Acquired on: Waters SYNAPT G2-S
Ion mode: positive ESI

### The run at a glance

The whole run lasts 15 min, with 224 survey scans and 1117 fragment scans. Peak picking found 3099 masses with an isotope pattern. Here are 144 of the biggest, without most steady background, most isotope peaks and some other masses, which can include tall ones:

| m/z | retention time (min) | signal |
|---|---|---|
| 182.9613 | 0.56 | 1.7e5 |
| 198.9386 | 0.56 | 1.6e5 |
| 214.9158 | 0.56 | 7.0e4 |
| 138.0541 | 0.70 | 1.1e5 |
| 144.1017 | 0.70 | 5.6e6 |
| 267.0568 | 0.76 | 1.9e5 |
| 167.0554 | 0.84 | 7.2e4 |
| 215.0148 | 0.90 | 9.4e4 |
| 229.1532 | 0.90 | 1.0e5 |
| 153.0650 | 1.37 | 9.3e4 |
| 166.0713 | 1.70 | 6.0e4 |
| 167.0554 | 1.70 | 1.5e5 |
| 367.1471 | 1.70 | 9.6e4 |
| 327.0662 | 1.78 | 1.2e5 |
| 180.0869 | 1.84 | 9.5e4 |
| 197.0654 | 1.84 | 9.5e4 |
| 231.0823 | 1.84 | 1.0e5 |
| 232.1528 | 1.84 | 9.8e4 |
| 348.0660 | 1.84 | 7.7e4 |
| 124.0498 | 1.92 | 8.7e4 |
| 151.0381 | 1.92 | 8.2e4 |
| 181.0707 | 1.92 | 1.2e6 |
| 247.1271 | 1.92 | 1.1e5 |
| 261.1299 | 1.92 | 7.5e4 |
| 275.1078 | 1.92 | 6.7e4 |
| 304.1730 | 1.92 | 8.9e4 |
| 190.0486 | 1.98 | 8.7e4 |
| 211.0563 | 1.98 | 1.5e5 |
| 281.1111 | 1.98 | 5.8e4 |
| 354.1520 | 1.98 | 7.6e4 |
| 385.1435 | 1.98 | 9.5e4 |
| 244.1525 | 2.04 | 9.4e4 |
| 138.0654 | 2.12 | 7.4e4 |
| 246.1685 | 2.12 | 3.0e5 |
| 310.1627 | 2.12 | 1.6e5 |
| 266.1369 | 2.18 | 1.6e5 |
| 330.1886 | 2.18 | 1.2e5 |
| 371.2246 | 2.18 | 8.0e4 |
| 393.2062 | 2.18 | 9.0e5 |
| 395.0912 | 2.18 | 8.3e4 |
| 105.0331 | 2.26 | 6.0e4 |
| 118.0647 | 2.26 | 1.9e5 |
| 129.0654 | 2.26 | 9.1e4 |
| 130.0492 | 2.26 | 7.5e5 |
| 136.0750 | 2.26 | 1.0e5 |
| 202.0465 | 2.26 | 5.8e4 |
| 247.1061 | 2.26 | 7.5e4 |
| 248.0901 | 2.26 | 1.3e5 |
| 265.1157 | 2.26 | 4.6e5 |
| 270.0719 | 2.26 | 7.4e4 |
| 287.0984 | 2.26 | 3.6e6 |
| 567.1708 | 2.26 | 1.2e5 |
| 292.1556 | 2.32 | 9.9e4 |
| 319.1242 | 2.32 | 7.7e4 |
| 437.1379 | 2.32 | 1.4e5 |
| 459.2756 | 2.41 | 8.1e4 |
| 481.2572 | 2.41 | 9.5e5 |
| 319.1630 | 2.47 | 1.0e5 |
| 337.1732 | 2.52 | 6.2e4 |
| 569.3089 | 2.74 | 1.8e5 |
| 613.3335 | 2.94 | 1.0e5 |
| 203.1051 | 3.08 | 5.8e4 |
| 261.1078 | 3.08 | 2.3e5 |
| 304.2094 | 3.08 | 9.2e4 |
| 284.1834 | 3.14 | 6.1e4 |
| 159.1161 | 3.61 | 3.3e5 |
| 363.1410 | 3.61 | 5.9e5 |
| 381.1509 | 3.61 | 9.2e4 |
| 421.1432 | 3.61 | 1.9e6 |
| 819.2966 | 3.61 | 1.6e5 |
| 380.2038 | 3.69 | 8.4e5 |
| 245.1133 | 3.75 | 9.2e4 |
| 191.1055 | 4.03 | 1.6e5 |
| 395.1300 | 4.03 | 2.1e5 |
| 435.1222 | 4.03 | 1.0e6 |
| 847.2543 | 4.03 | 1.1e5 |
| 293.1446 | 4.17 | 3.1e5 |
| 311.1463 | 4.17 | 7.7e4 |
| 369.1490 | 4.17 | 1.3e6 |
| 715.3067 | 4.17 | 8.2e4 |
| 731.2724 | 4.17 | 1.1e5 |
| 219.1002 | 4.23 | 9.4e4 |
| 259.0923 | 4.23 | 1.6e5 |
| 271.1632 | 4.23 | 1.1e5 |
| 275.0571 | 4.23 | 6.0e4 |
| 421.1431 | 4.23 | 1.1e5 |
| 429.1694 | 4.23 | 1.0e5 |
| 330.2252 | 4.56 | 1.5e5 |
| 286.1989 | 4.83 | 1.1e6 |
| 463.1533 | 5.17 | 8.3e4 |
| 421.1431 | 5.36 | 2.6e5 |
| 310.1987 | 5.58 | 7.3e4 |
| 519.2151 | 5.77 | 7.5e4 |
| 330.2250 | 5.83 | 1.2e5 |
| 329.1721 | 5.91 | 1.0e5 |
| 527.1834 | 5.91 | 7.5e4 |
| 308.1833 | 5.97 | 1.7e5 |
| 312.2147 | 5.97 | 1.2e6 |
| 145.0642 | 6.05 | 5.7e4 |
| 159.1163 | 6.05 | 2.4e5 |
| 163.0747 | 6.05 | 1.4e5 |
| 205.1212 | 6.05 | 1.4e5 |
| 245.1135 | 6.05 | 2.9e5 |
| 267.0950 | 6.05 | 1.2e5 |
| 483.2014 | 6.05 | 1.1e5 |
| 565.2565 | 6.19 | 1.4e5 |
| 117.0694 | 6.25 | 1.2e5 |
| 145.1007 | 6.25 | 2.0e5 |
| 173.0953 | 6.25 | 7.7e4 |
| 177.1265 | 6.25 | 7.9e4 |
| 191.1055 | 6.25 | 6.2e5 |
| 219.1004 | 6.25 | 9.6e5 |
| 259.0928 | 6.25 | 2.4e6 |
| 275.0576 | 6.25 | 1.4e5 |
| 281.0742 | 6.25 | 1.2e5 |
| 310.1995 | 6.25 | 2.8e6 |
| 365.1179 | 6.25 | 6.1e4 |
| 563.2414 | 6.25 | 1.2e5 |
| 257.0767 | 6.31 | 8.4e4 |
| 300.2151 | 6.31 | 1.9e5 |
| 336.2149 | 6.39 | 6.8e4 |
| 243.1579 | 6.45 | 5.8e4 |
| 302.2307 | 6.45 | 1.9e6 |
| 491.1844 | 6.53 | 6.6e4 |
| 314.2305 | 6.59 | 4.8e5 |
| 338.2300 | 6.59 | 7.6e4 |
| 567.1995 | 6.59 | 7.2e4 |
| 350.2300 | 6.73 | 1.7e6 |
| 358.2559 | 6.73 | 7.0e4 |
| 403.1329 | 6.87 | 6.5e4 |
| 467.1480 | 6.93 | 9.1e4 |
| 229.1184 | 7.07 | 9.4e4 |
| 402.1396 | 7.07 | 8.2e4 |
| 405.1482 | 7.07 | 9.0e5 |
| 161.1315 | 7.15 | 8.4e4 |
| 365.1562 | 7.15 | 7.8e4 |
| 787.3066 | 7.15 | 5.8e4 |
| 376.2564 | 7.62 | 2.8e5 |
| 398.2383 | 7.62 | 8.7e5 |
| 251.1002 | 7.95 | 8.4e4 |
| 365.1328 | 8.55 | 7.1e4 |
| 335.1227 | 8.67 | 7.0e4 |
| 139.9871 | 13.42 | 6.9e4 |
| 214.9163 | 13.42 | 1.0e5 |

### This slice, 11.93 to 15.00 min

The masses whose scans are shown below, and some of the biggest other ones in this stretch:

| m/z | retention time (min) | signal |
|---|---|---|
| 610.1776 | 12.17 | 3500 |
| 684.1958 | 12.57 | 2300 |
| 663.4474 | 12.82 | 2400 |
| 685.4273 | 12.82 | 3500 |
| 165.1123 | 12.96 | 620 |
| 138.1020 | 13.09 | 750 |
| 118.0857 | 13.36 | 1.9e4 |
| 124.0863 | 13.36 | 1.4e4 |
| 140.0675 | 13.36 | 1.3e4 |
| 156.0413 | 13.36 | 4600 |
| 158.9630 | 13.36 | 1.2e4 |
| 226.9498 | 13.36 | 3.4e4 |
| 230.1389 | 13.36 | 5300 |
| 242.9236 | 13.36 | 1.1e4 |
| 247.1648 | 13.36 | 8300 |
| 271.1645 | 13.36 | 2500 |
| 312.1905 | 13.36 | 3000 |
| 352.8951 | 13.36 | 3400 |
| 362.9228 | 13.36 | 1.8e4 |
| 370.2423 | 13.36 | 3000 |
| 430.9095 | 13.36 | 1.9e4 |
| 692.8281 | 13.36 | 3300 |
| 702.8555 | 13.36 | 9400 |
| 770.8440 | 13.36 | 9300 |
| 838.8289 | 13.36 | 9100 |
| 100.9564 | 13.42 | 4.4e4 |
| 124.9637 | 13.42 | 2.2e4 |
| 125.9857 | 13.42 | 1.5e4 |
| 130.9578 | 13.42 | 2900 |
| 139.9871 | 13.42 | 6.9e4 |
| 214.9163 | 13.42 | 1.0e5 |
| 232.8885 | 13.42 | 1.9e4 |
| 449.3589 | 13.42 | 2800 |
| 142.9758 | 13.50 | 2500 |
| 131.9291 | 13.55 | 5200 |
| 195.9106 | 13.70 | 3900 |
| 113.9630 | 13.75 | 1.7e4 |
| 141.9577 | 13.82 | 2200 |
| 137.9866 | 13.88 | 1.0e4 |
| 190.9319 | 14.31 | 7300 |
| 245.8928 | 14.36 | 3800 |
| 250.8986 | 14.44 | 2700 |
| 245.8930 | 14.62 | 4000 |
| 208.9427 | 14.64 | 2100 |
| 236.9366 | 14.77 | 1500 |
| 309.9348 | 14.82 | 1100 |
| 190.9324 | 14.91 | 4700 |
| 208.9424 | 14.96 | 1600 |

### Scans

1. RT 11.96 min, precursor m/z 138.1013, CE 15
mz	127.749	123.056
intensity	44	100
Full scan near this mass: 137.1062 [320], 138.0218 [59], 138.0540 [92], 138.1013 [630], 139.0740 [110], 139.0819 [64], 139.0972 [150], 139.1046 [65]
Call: The ion is C7H12N3+. This scan alone may not settle the call. Much of the strong signal is not assigned to this ion.

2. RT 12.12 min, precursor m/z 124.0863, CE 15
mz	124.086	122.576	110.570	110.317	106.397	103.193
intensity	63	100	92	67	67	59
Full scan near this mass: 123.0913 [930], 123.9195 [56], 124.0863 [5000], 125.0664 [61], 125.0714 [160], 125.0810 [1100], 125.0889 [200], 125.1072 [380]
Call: Tentative composition C6H10N3+. This scan alone may not settle the call. Much of the strong signal is not assigned to this ion.

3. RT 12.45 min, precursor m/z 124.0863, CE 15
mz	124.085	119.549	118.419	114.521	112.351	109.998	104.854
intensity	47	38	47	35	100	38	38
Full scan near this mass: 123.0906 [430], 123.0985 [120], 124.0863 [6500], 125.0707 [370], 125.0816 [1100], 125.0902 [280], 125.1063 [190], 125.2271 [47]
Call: Tentative composition C6H10N3+. This scan alone may not settle the call. Much of the strong signal is not assigned to this ion.

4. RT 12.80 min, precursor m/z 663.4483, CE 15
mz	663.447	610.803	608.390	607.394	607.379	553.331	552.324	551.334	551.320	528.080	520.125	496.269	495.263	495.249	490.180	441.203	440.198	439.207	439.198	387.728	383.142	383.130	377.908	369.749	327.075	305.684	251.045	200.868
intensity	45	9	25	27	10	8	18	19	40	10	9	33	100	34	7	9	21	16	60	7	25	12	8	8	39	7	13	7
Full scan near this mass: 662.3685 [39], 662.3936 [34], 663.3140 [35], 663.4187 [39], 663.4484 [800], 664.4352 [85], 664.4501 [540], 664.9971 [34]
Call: The ion is C42H64O4P+. This scan alone may not settle the call.

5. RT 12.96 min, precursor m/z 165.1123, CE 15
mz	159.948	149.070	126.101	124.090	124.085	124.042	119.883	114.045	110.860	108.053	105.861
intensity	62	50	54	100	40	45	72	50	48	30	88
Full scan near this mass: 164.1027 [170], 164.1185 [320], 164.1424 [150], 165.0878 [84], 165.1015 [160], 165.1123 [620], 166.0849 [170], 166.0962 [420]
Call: Tentative composition C8H13N4+. This scan alone may not settle the call. Much of the strong signal is not assigned to this ion.

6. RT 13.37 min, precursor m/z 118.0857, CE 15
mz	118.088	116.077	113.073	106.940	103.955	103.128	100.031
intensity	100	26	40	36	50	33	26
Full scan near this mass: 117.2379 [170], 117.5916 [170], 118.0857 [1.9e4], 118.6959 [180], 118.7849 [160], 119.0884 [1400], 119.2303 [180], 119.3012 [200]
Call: Tentative composition C5H12NO2+. This scan alone may not settle the call. Much of the strong signal is not assigned to this ion.

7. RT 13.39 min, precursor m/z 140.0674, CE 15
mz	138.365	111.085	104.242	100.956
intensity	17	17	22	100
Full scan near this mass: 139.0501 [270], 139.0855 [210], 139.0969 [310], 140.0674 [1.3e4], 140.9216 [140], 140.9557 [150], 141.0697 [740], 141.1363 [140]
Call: Elutes with scan 6, and together they fit one molecule, C5H11NO2, as [M+H]+ there and [M+Na]+ here. Without that clue: Reads as inorganic or metal-containing ion. This scan alone may not settle the call. (p = 0.61)

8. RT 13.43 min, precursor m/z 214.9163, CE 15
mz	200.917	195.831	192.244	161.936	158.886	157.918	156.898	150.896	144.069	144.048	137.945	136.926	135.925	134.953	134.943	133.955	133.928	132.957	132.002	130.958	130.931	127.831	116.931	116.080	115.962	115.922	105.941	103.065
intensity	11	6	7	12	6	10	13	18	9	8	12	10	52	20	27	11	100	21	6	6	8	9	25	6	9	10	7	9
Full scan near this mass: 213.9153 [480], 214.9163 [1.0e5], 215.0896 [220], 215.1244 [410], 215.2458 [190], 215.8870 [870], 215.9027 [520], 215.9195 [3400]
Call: Reads as inorganic or metal-containing ion. This scan alone may not settle the call. (p = 0.78)

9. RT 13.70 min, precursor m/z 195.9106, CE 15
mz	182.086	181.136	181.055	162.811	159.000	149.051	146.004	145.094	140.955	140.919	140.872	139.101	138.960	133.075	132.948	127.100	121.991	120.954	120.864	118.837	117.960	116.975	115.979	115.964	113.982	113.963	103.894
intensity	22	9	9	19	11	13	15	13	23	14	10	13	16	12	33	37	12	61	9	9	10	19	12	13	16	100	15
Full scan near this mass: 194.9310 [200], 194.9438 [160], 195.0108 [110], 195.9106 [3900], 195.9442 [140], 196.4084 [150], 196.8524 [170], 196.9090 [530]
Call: Reads as inorganic or metal-containing ion. This scan alone may not settle the call. (p = 0.77)

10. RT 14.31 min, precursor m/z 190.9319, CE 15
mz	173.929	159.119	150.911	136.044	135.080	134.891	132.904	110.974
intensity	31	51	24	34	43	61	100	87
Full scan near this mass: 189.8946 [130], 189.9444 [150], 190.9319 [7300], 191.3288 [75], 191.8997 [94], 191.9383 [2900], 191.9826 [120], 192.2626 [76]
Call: Reads as inorganic or metal-containing ion. This scan alone may not settle the call. (p = 0.78)

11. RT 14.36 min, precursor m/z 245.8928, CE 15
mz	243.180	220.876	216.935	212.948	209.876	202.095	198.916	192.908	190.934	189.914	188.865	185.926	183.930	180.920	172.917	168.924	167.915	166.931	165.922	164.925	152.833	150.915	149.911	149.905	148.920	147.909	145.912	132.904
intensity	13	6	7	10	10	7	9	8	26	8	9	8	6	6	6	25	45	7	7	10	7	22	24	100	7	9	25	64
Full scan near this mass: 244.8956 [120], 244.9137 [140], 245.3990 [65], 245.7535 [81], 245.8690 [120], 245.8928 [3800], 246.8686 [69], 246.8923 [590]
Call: Reads as inorganic or metal-containing ion. (p = 0.80)

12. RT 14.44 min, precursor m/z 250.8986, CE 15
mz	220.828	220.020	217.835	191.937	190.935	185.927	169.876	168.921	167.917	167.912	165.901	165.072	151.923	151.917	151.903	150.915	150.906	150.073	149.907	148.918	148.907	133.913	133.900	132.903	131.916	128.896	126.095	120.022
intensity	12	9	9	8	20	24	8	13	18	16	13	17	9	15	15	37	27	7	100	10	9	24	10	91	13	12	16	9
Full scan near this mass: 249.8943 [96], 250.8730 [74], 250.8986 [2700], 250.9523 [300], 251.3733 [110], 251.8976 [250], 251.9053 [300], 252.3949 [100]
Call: Reads as inorganic or metal-containing ion. (p = 0.80)

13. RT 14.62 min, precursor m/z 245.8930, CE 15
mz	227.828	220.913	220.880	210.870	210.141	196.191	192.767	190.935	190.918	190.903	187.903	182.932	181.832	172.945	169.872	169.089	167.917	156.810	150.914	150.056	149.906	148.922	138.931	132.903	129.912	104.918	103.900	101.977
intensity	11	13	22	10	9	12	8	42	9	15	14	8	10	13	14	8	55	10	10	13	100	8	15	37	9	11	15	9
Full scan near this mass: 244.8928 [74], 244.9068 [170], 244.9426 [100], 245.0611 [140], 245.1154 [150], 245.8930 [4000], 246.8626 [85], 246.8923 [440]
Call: Reads as inorganic or metal-containing ion. This scan alone may not settle the call. (p = 0.78)

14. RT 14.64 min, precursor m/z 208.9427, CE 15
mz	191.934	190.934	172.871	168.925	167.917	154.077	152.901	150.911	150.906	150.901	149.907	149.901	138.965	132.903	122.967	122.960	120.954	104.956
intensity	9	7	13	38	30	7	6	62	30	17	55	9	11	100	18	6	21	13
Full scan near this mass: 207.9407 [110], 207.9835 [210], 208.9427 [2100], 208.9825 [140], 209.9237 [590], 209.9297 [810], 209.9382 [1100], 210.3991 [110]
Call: Reads as inorganic or metal-containing ion. (p = 0.80)

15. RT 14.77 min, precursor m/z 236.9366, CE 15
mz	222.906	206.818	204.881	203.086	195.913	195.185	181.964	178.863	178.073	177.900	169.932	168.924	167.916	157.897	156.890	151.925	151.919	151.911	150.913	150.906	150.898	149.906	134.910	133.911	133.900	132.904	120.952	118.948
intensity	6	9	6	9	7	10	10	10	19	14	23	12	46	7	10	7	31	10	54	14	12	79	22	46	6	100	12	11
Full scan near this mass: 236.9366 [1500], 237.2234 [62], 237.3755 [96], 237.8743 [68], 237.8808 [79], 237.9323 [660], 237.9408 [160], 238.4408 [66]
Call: Reads as inorganic or metal-containing ion. This scan alone may not settle the call. (p = 0.78)

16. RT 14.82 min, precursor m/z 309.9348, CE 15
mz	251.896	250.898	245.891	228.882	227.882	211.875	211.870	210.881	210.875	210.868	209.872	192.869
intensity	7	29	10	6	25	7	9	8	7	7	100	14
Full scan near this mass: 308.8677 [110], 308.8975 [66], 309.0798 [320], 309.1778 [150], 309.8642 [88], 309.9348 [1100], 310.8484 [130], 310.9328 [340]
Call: Reads as inorganic or metal-containing ion. (p = 0.80)

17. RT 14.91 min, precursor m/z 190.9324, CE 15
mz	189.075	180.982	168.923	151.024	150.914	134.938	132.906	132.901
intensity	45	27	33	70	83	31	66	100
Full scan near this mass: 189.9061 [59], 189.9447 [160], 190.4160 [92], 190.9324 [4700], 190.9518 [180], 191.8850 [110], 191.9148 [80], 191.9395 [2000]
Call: Reads as inorganic or metal-containing ion. This scan alone may not settle the call. (p = 0.78)

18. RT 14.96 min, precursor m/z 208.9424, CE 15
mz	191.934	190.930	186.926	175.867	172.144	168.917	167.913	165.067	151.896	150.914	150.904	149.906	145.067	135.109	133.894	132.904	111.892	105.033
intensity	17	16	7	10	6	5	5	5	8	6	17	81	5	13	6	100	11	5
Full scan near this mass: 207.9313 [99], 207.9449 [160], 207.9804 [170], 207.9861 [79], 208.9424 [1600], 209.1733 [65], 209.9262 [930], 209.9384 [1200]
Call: Reads as inorganic or metal-containing ion. (p = 0.80)

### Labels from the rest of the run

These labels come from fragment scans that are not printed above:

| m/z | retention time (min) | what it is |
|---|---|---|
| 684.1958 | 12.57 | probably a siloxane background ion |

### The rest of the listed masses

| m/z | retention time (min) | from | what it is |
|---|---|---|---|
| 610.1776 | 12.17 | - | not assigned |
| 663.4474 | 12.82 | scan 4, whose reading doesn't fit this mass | not assigned |
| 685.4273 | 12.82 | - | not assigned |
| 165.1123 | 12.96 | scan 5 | tentatively C8H13N4+ (the spectrum may be mixed) |
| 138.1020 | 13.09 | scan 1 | probably C7H12N3+ (the spectrum may be mixed) |
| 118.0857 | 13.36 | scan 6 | tentatively C5H12NO2+ (the spectrum may be mixed), which with 140.0675 and 156.0413 fits [M+H]+ of C5H11NO2 |
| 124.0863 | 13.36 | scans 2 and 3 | tentatively C6H10N3+ (the spectrum may be mixed) |
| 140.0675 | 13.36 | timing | probably [M+Na]+ of the molecule that gives 118.0857 (tentatively C5H11NO2) |
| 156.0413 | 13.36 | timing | probably [M+K]+ of the molecule that gives 118.0857 (tentatively C5H11NO2) |
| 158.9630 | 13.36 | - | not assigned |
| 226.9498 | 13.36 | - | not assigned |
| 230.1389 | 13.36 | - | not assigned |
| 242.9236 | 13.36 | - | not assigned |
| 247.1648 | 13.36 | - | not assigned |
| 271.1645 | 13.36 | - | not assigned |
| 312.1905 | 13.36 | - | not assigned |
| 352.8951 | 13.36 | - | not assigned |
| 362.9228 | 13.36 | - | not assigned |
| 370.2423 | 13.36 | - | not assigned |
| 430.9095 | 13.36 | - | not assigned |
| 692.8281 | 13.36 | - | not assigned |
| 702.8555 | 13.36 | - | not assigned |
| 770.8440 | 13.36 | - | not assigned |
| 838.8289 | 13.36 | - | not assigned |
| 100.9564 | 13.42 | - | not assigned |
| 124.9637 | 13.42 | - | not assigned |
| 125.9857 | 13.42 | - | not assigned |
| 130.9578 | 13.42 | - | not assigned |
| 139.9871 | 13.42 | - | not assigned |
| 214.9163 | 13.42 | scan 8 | probably an inorganic or metal-containing ion |
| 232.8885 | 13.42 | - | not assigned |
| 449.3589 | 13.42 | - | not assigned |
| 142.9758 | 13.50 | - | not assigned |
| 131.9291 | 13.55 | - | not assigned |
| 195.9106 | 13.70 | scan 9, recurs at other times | probably an inorganic or metal-containing ion (perhaps background, or a peak's tail) |
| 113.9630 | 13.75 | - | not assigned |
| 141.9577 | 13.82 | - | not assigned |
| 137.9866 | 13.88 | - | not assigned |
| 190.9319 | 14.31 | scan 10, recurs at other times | probably an inorganic or metal-containing ion (perhaps background, or a peak's tail) |
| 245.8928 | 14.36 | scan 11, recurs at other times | probably an inorganic or metal-containing ion (perhaps background, or a peak's tail) |
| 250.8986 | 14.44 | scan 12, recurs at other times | probably an inorganic or metal-containing ion (perhaps background, or a peak's tail) |
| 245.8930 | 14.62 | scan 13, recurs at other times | probably an inorganic or metal-containing ion (perhaps background, or a peak's tail) |
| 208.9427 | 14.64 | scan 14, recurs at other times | probably an inorganic or metal-containing ion (perhaps background, or a peak's tail) |
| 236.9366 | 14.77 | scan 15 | probably an inorganic or metal-containing ion |
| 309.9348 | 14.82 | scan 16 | probably an inorganic or metal-containing ion |
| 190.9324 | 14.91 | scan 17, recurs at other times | probably an inorganic or metal-containing ion (perhaps background, or a peak's tail) |
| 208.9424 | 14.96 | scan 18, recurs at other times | probably an inorganic or metal-containing ion (perhaps background, or a peak's tail) |

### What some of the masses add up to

- At 13.36 min, 3 masses probably come from one molecule, C5H11NO2: 118.0857 [M+H]+, 140.0675 [M+Na]+ and 156.0413 [M+K]+.